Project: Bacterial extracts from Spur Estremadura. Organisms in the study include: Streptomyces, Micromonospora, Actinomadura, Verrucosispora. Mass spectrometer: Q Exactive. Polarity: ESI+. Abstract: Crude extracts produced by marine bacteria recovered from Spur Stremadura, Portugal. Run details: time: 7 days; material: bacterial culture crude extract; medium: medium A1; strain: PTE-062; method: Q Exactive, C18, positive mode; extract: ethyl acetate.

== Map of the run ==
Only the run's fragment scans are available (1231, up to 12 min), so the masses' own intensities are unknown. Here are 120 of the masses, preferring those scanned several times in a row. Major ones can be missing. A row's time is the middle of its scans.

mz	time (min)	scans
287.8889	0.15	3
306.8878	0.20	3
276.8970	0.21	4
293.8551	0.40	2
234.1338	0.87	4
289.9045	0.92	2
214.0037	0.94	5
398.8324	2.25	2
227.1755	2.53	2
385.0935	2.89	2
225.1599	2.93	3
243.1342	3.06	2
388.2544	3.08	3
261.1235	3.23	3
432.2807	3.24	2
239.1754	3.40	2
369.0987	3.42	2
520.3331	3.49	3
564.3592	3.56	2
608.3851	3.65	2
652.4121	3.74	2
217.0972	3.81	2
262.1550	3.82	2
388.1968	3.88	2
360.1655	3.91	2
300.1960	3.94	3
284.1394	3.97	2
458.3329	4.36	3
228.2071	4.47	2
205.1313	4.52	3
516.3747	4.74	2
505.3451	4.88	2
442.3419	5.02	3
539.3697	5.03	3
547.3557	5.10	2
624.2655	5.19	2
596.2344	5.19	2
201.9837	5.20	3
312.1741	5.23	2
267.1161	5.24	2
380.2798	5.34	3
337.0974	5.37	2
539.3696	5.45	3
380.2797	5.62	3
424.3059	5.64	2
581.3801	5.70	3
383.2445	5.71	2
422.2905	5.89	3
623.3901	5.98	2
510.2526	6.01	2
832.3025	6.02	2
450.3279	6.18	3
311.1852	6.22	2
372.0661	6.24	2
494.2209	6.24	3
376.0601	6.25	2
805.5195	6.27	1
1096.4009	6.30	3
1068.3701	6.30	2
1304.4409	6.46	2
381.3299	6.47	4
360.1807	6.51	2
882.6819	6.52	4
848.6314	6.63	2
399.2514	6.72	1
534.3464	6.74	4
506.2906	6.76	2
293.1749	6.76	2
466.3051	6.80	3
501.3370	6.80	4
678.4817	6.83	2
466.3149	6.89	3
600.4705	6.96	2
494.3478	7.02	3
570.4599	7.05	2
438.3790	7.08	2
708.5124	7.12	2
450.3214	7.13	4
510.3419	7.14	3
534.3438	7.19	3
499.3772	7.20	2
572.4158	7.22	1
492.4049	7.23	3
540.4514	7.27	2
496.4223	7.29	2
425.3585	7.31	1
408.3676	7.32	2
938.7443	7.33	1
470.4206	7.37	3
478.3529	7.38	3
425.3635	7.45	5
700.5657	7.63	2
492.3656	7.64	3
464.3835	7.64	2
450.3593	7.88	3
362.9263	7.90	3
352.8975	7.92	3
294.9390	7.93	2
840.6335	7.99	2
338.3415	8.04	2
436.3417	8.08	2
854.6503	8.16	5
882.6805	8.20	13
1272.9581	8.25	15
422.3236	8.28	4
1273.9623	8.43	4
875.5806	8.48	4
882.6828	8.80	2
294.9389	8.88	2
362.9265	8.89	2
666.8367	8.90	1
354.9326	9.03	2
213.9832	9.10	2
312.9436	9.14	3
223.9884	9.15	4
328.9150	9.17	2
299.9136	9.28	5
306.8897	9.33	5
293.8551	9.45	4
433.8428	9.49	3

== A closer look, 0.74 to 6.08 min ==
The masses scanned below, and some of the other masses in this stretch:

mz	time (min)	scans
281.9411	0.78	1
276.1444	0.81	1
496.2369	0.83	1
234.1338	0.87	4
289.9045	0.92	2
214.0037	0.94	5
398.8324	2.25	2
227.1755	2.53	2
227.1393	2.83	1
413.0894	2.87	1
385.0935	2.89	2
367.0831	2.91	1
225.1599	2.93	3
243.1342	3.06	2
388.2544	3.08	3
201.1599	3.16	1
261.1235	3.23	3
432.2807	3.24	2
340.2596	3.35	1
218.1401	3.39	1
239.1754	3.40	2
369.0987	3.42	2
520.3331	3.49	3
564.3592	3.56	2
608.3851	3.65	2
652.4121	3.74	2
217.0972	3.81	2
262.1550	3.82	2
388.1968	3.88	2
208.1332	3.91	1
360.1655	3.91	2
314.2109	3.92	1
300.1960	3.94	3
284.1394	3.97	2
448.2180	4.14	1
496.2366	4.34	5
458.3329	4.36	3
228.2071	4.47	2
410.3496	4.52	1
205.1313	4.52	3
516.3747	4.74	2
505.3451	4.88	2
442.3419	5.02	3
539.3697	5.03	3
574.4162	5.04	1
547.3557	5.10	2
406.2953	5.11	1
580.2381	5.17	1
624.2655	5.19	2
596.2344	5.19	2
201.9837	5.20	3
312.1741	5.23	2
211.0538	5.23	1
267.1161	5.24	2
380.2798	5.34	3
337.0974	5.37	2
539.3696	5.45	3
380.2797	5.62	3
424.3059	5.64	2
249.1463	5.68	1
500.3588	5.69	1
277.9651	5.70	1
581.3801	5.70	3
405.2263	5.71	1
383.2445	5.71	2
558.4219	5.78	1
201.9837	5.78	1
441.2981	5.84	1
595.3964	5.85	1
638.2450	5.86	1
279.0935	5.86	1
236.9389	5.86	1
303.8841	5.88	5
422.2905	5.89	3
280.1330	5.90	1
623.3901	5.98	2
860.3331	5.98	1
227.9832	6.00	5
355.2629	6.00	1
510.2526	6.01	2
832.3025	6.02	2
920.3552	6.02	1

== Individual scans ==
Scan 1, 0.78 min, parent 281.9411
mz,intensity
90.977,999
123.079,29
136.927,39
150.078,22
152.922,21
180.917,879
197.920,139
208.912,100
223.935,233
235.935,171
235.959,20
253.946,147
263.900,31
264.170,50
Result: Likely inorganic or metal-containing ion. (p = 0.65)

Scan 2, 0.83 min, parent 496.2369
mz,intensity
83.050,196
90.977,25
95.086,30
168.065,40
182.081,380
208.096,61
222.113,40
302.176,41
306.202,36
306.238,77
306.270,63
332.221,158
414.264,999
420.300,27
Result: Ion C25H38NO7S+, likely [M+H]+ of C25H37NO7S; structure open. (p = 0.83). Class: Prenol lipids.
Assigned peaks:
  414.264 C25H36NO4+ (loss of H2O3S)
  332.221 C20H30NO3+ (loss of C5H8O4S)
  302.176 C18H24NO3+ (loss of C7H14O4S)
  222.113 C12H16NO3+
  208.096 C11H14NO3+
  182.081 C9H12NO3+
  168.065 C8H10NO3+
  83.050 C5H7O+

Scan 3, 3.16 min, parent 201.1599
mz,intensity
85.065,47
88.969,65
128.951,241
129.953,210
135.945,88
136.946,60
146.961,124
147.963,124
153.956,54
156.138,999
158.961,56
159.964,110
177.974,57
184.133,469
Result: Ion C10H21N2O2+, likely [M+H]+ of C10H20N2O2; structure open. (p = 0.94).
Ranked candidates for C10H20N2O2 [M+H]+:
  2-(2,2-dimethylpropanoylamino)-3-methylbutanamide, CC(C)C(NC(=O)C(C)(C)C)C(N)=O: 0.09
  3-methyl-2-(pentanoylamino)butanamide, CCCCC(=O)NC(C(N)=O)C(C)C: 0.04
  not listed: 0.87
Assigned peaks:
  184.133 C10H18NO2+ (loss of NH3)
  156.138 C9H18NO+ (loss of CH3NO)
  85.065 C5H9O+ (loss of C5H12N2O)

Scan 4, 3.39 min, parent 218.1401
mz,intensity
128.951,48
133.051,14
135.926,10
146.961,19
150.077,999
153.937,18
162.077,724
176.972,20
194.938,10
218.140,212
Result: Ion formula C11H16N5+; adduct and structure open. (p = 1.00).
Assigned peaks:
  218.140 C11H16N5+ precursor
  162.077 C7H8N5+ (loss of C4H8)
  150.077 C6H8N5+ (loss of C5H8)

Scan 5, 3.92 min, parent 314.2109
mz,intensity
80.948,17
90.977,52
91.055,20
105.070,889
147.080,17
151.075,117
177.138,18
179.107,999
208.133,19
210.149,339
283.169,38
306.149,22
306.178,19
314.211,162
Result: Ion C20H28NO2+, likely [M+H]+ of C20H27NO2; structure open. (p = 0.93).
Ranked candidates for C20H27NO2 [M+H]+:
  COc1ccc(CC(C)N(C)C(C)c2ccccc2)cc1OC (in silico): 0.19
  not listed: 0.81
Assigned peaks:
  314.211 C20H28NO2+ precursor
  210.149 C12H20NO2+ (loss of C8H8)
  179.107 C11H15O2+ (loss of C9H13N)
  151.075 C9H11O2+ (loss of C11H17N)
  105.070 C8H9+

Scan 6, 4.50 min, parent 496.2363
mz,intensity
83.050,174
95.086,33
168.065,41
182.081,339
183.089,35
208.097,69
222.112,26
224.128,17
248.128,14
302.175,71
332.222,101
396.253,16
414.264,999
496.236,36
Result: Ion C25H38NO7S+, likely [M+H]+ of C25H37NO7S; structure open. (p = 0.83).
Assigned peaks:
  496.236 C25H38NO7S+ precursor
  414.264 C25H36NO4+ (loss of H2O3S)
  332.222 C20H30NO3+ (loss of C5H8O4S)
  302.175 C18H24NO3+ (loss of C7H14O4S)
  208.097 C11H14NO3+
  182.081 C9H12NO3+
  168.065 C8H10NO3+
  83.050 C5H7O+

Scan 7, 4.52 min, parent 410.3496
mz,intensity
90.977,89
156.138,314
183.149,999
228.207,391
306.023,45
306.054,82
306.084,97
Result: No formula scored well. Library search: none.

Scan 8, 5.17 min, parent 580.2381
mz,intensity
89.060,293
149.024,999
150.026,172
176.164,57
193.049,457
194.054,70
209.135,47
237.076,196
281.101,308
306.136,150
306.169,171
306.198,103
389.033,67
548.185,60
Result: Small ions: 89.060 C4H9O2+. Possible markers: 89.060 (polyethylene glycol unit). No formula scored well. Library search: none.

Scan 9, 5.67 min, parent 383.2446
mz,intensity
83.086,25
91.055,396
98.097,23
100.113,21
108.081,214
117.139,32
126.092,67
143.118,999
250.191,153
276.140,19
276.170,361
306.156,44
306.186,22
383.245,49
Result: [M+H]+ of C22H30N4O2, probably 1-benzyl-3-[6-(benzylcarbamoylamino)hexyl]urea, O=C(NCCCCCCNC(=O)NCc1ccccc1)NCc1ccccc1. (p = 0.74).
Ranked candidates for C22H30N4O2 [M+H]+:
  1-benzyl-3-[6-(benzylcarbamoylamino)hexyl]urea, O=C(NCCCCCCNC(=O)NCc1ccccc1)NCc1ccccc1: 0.74
  not listed: 0.26
Assigned peaks:
  383.245 C22H31N4O2+ precursor
  276.170 C15H22N3O2+ (loss of C7H9N)
  250.191 C14H24N3O+ (loss of C8H7NO)
  143.118 C7H15N2O+
  126.092 C7H12NO+
  108.081 C7H10N+
  91.055 C7H7+ benzyl/tropylium

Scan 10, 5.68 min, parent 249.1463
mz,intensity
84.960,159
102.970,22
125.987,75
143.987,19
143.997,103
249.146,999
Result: Ion formula C13H22NaO3+; adduct and structure open. Another ion of the same compound would help confirm this.

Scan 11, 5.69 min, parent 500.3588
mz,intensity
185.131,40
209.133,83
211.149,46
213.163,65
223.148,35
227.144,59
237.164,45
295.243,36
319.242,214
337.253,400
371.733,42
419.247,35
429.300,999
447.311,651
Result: Ion C27H50NO7+, likely [M+NH4]+ of C27H46O7; structure open. (p = 0.95).
Ranked candidates for C27H46O7 [M+NH4]+:
  CC(CCC(=O)OCC(O)CO)C1CCC2C3C(O)CC4CC(O)CCC4(C)C3CC(O)C12C (in silico): 0.09
  CC(CCC(=O)OC(CO)CO)C1CCC2C3C(O)CC4CC(O)CCC4(C)C3CC(O)C12C (in silico): 0.03
  not listed: 0.88
Assigned peaks:
  447.311 C27H43O5+ (loss of 2 H2O + NH3)
  429.300 C27H41O4+
  337.253 C24H33O+
  237.164 C18H21+
  227.144 C16H19O+
  213.163 C16H21+
  211.149 C16H19+
  209.133 C16H17+

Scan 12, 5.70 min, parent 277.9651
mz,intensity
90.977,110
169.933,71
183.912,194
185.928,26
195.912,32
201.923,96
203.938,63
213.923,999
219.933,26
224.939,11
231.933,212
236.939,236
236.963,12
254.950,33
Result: Likely inorganic or metal-containing ion. (p = 0.80)

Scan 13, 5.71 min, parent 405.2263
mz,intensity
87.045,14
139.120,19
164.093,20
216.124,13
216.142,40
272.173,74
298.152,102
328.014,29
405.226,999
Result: Comes out with scan 9, and the two masses fit one molecule, C22H30N4O2, as [M+H]+ there and [M+Na]+ here. So this ion is probably C22H30N4NaO2+.
Ranked candidates for C22H30N4O2 [M+Na]+:
  1-benzyl-3-[6-(benzylcarbamoylamino)hexyl]urea, O=C(NCCCCCCNC(=O)NCc1ccccc1)NCc1ccccc1: 0.13
  Cc1ccc(NC(=O)NCCCCCCNC(=O)Nc2ccc(C)cc2)cc1: 0.11
  not listed: 0.76
Assigned peaks:
  405.226 C22H30N4NaO2+ precursor
  298.152 C15H21N3NaO2+ (loss of C7H9N)
  272.173 C14H23N3NaO+ (loss of C8H7NO)
  216.124 C11H17N2NaO+•
  139.120 C6H16N2Na+
  87.045 C4H7O2+

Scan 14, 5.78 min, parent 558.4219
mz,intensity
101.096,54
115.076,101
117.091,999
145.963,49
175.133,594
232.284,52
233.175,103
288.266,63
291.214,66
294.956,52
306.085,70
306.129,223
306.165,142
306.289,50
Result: Tentatively PPG (9), CC(O)COC(C)COC(C)COC(C)COC(C)COC(C)COC(C)COC(C)COC(C)CO (C27H56O10, [M+NH4]+). (p = 0.64).
Ranked candidates for C27H56O10 [M+NH4]+:
  PPG (9), CC(O)COC(C)COC(C)COC(C)COC(C)COC(C)COC(C)COC(C)COC(C)CO: 0.64
  not listed: 0.36
Assigned peaks:
  233.175 C12H25O4+
  175.133 C9H19O3+
  117.091 C6H13O2+
  115.076 C6H11O2+
  101.096 C6H13O+

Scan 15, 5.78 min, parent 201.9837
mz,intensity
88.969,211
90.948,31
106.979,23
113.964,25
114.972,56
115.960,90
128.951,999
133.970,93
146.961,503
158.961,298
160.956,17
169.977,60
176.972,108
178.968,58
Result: Likely inorganic or metal-containing ion. (p = 0.80)

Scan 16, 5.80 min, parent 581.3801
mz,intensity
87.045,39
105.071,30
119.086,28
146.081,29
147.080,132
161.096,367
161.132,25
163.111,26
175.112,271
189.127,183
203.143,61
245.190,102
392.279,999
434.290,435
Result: Ranked ion formulas (unconfirmed): C31H53N2O8+, score 0.57. If C31H53N2O8+: fragments: 434.290 C25H40NO5+, 392.279 C23H38NO4+, 245.190 C17H25O+, 203.143 C14H19O+, 189.127 C13H17O+, 175.112 C12H15O+, 161.096 C11H13O+, 147.080 C10H11O+. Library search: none.

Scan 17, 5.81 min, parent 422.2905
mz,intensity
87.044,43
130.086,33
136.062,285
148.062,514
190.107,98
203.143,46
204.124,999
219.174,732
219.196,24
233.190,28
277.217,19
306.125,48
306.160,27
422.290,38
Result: Ion formula C24H40NO5+; adduct and structure open. This scan alone may not settle the call.

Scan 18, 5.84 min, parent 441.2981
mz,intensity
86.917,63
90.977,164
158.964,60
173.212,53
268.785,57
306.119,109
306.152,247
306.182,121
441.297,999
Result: Ion formula probably C26H42NaO4+. This scan alone may not settle the call.

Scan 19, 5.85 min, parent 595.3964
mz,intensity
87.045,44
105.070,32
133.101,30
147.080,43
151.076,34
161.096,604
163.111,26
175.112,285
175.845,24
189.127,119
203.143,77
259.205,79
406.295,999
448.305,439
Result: Ranked ion formulas (unconfirmed): C32H55N2O8+, score 0.37. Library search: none.

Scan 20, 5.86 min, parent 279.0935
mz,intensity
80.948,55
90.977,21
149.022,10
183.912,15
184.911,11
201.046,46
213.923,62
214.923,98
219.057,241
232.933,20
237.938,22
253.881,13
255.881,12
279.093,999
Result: Ion formula C18H16OP+; adduct and structure open. This scan alone may not settle the call.

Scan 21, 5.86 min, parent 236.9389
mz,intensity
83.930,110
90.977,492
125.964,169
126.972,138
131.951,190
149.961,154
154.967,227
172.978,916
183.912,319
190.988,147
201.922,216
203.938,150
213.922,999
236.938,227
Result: Likely inorganic or metal-containing ion. (p = 0.80)

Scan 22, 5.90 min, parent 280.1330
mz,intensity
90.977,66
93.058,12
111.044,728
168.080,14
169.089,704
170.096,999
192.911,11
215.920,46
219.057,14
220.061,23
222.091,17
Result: Ion formula C18H18NO2+; adduct and structure open. (p = 0.99).
Assigned peaks:
  170.096 C12H12N+ (loss of C6H6O2)
  169.089 C12H11N+•
  111.044 C6H7O2+ (loss of C12H11N)

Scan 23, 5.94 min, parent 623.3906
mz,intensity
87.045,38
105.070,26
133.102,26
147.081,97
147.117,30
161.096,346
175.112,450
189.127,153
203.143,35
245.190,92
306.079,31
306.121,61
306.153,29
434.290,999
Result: Ranked ion formulas (unconfirmed): C33H55N2O9+, score 0.47. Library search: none.

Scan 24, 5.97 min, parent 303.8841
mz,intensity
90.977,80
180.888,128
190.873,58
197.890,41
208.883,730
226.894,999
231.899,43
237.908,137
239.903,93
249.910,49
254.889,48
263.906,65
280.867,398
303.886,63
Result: Likely inorganic or metal-containing ion. (p = 0.80)

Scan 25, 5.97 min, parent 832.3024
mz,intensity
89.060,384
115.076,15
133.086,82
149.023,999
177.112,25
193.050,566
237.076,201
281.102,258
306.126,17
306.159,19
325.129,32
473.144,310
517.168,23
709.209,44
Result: Ion C40H50NO18+, likely [M+NH4]+ of C40H46O18; structure open. (p = 0.83).
Ranked candidates for C40H46O18 [M+NH4]+:
  O=C(OCCOCCO)c1ccc(C(=O)OCCOCCOC(=O)c2ccc(C(=O)OCCOCCOC(=O)c3ccc(C(=O)OCCOCCO)cc3)cc2)cc1: 0.10
  O=C(OCCOCCO)c1ccccc1C(=O)OCCOCCOC(=O)c1ccccc1C(=O)OCCOCCOC(=O)c1ccccc1C(=O)OCCOCCO (in silico): 0.06
  O=C(OCCOCCOCCO)c1ccccc1C(=O)OCCOC(=O)c1ccccc1C(=O)OCCOC(=O)c1ccccc1C(=O)OCCOCCOCCO (in silico): 0.03
  not listed: 0.81
Assigned peaks:
  473.144 C24H25O10+
  281.102 C14H17O6+
  237.076 C12H13O5+
  193.050 C10H9O4+
  149.023 C8H5O3+
  133.086 C6H13O3+
  89.060 C4H9O2+

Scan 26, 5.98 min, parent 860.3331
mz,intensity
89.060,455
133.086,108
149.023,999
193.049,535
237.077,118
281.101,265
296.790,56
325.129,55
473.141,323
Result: Ion formula probably C42H54NO18+. (p = 0.53).
Assigned peaks:
  473.141 C31H21O5+
  325.129 C16H21O7+
  237.077 C12H13O5+
  193.049 C10H9O4+
  149.023 C8H5O3+
  133.086 C6H13O3+
  89.060 C4H9O2+

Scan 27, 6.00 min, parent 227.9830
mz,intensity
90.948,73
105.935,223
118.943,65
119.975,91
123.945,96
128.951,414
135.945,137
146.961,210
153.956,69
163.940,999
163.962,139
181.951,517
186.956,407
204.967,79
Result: Likely inorganic or metal-containing ion. (p = 0.80)

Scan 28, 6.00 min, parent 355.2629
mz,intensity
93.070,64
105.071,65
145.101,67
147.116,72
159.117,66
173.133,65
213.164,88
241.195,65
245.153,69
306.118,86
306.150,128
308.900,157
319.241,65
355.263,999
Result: Ion C24H35O2+, likely [M+H-2H2O]+ of C24H38O4; structure open. (p = 0.82).
Ranked candidates for C24H38O4 [M+H-2H2O]+:
  7alpha,12alpha-Dihydroxy-5beta-chol-2-en-24-oic Acid, CC(CCC(=O)O)C1CCC2C3C(O)CC4CC=CCC4(C)C3CC(O)C12C: 0.06
  Apocholic acid, CC(CCC(=O)O)C1CCC2=C3CCC4CC(O)CCC4(C)C3CC(O)C21C: 0.06
  not listed: 0.88
Assigned peaks:
  355.263 C24H35O2+ precursor
  319.241 C24H31+ (loss of 2 H2O)
  245.153 C16H21O2+ (loss of C8H14)
  241.195 C18H25+ (loss of C6H10O2)
  213.164 C16H21+ (loss of C8H14O2)
  173.133 C13H17+ (loss of C11H18O2)
  159.117 C12H15+ (loss of C12H20O2)
  147.116 C11H15+
  145.101 C11H13+
  105.071 C8H9+
  93.070 C7H9+

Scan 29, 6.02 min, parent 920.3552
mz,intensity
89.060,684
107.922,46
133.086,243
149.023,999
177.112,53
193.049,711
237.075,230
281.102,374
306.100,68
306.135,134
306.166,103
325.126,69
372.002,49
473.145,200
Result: Ion C44H58NO20+, likely [M+NH4]+ of C44H54O20; structure open. (p = 0.73).
Assigned peaks:
  473.145 C24H25O10+
  306.135 C16H20NO5+
  281.102 C14H17O6+
  193.049 C10H9O4+
  177.112 C8H17O4+
  149.023 C8H5O3+
  133.086 C6H13O3+
  89.060 C4H9O2+

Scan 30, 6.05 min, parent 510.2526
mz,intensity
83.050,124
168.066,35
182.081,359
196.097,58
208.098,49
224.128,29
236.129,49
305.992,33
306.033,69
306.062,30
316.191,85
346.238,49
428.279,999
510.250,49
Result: Ranked ion formulas (unconfirmed): C26H40NO7S+, score 0.80. If C26H40NO7S+: assigned product ions: 428.279 C26H38NO4+, 346.238 C21H32NO3+, 316.191 C19H26NO3+, 236.129 C13H18NO3+, 208.098 C11H14NO3+, 196.097 C10H14NO3+, 182.081 C9H12NO3+, 83.050 C5H7O+. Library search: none.

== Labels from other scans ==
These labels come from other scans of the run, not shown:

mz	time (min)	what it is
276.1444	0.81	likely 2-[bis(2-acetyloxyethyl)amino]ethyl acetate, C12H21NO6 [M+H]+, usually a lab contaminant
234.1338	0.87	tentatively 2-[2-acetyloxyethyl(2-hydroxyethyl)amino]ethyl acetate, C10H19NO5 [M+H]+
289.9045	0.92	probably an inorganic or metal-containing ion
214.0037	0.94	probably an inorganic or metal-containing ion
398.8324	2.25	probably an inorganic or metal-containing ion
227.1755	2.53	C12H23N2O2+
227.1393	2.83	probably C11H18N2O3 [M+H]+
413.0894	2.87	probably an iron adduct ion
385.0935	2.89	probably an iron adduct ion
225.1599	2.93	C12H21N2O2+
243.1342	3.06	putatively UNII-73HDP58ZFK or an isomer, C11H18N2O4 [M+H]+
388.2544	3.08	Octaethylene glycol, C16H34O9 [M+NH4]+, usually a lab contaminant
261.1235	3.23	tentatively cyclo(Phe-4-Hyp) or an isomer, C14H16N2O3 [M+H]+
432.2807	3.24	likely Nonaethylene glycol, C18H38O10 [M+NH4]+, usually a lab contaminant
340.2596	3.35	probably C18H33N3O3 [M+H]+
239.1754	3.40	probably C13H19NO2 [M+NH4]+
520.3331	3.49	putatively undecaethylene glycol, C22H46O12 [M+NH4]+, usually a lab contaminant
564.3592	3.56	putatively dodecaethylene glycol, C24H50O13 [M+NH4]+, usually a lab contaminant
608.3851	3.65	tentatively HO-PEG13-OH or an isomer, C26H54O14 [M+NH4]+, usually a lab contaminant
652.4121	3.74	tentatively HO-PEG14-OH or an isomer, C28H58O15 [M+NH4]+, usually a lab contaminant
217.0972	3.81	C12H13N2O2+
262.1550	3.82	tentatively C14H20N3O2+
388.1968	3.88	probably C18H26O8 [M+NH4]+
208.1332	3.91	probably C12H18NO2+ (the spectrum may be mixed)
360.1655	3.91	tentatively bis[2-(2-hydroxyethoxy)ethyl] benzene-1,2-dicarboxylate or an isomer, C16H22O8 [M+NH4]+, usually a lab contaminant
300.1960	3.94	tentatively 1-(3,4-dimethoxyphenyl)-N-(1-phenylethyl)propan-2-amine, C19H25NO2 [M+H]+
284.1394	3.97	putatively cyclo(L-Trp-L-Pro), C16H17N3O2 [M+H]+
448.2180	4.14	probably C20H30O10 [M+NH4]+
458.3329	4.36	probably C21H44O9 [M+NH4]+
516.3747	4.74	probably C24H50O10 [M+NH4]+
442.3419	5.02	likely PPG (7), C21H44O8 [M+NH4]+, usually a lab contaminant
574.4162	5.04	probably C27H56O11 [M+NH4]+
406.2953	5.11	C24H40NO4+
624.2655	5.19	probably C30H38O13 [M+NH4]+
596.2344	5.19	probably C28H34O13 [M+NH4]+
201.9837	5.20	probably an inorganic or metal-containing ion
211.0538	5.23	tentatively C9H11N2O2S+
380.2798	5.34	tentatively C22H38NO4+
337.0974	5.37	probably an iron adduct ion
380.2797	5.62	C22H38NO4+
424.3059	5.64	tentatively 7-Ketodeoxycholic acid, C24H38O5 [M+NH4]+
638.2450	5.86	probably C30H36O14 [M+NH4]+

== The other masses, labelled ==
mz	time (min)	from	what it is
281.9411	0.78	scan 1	probably an inorganic or metal-containing ion
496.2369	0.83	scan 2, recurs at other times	probably C25H37NO7S [M+H]+ (perhaps background, or a peak's tail)
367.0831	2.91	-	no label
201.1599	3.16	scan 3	probably C10H20N2O2 [M+H]+
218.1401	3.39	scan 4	C11H16N5+
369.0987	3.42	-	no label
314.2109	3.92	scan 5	probably C20H27NO2 [M+H]+
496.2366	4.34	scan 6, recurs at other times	probably C25H37NO7S [M+H]+ (perhaps background, or a peak's tail)
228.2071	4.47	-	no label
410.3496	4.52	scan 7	no label
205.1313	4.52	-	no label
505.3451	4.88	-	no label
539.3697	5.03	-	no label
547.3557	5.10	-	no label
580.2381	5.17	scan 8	no label
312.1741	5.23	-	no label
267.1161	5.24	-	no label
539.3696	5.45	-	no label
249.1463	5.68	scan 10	probably C13H22NaO3+
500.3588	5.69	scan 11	probably C27H46O7 [M+NH4]+
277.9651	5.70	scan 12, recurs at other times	probably an inorganic or metal-containing ion (perhaps background, or a peak's tail)
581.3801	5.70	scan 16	no label
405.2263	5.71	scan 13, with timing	probably [M+Na]+ of the molecule that gives 383.2445 (C22H30N4O2), usually a lab contaminant
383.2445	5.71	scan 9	likely 1-benzyl-3-[6-(benzylcarbamoylamino)hexyl]urea, C22H30N4O2 [M+H]+, usually a lab contaminant
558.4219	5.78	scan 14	tentatively PPG (9), C27H56O10 [M+NH4]+, usually a lab contaminant
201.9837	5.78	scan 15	probably an inorganic or metal-containing ion
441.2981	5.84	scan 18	tentatively C26H42NaO4+
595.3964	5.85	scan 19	no label
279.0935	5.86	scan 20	probably C18H16OP+
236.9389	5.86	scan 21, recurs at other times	probably an inorganic or metal-containing ion (perhaps background, or a peak's tail)
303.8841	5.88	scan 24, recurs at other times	probably an inorganic or metal-containing ion (perhaps background, or a peak's tail)
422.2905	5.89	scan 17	probably C24H40NO5+
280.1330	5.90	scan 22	C18H18NO2+
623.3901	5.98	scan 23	no label
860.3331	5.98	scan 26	tentatively C42H54NO18+
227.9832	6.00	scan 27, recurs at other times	probably an inorganic or metal-containing ion (perhaps background, or a peak's tail)
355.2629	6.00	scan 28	probably C24H38O4 [M+H-2H2O]+
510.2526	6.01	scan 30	no label
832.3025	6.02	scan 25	probably C40H46O18 [M+NH4]+
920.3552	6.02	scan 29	probably C44H54O20 [M+NH4]+

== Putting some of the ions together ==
- At 5.71 min, 2 masses probably come from one molecule, likely 1-benzyl-3-[6-(benzylcarbamoylamino)hexyl]urea (C22H30N4O2), usually a lab contaminant: 383.2445 [M+H]+ and 405.2263 [M+Na]+.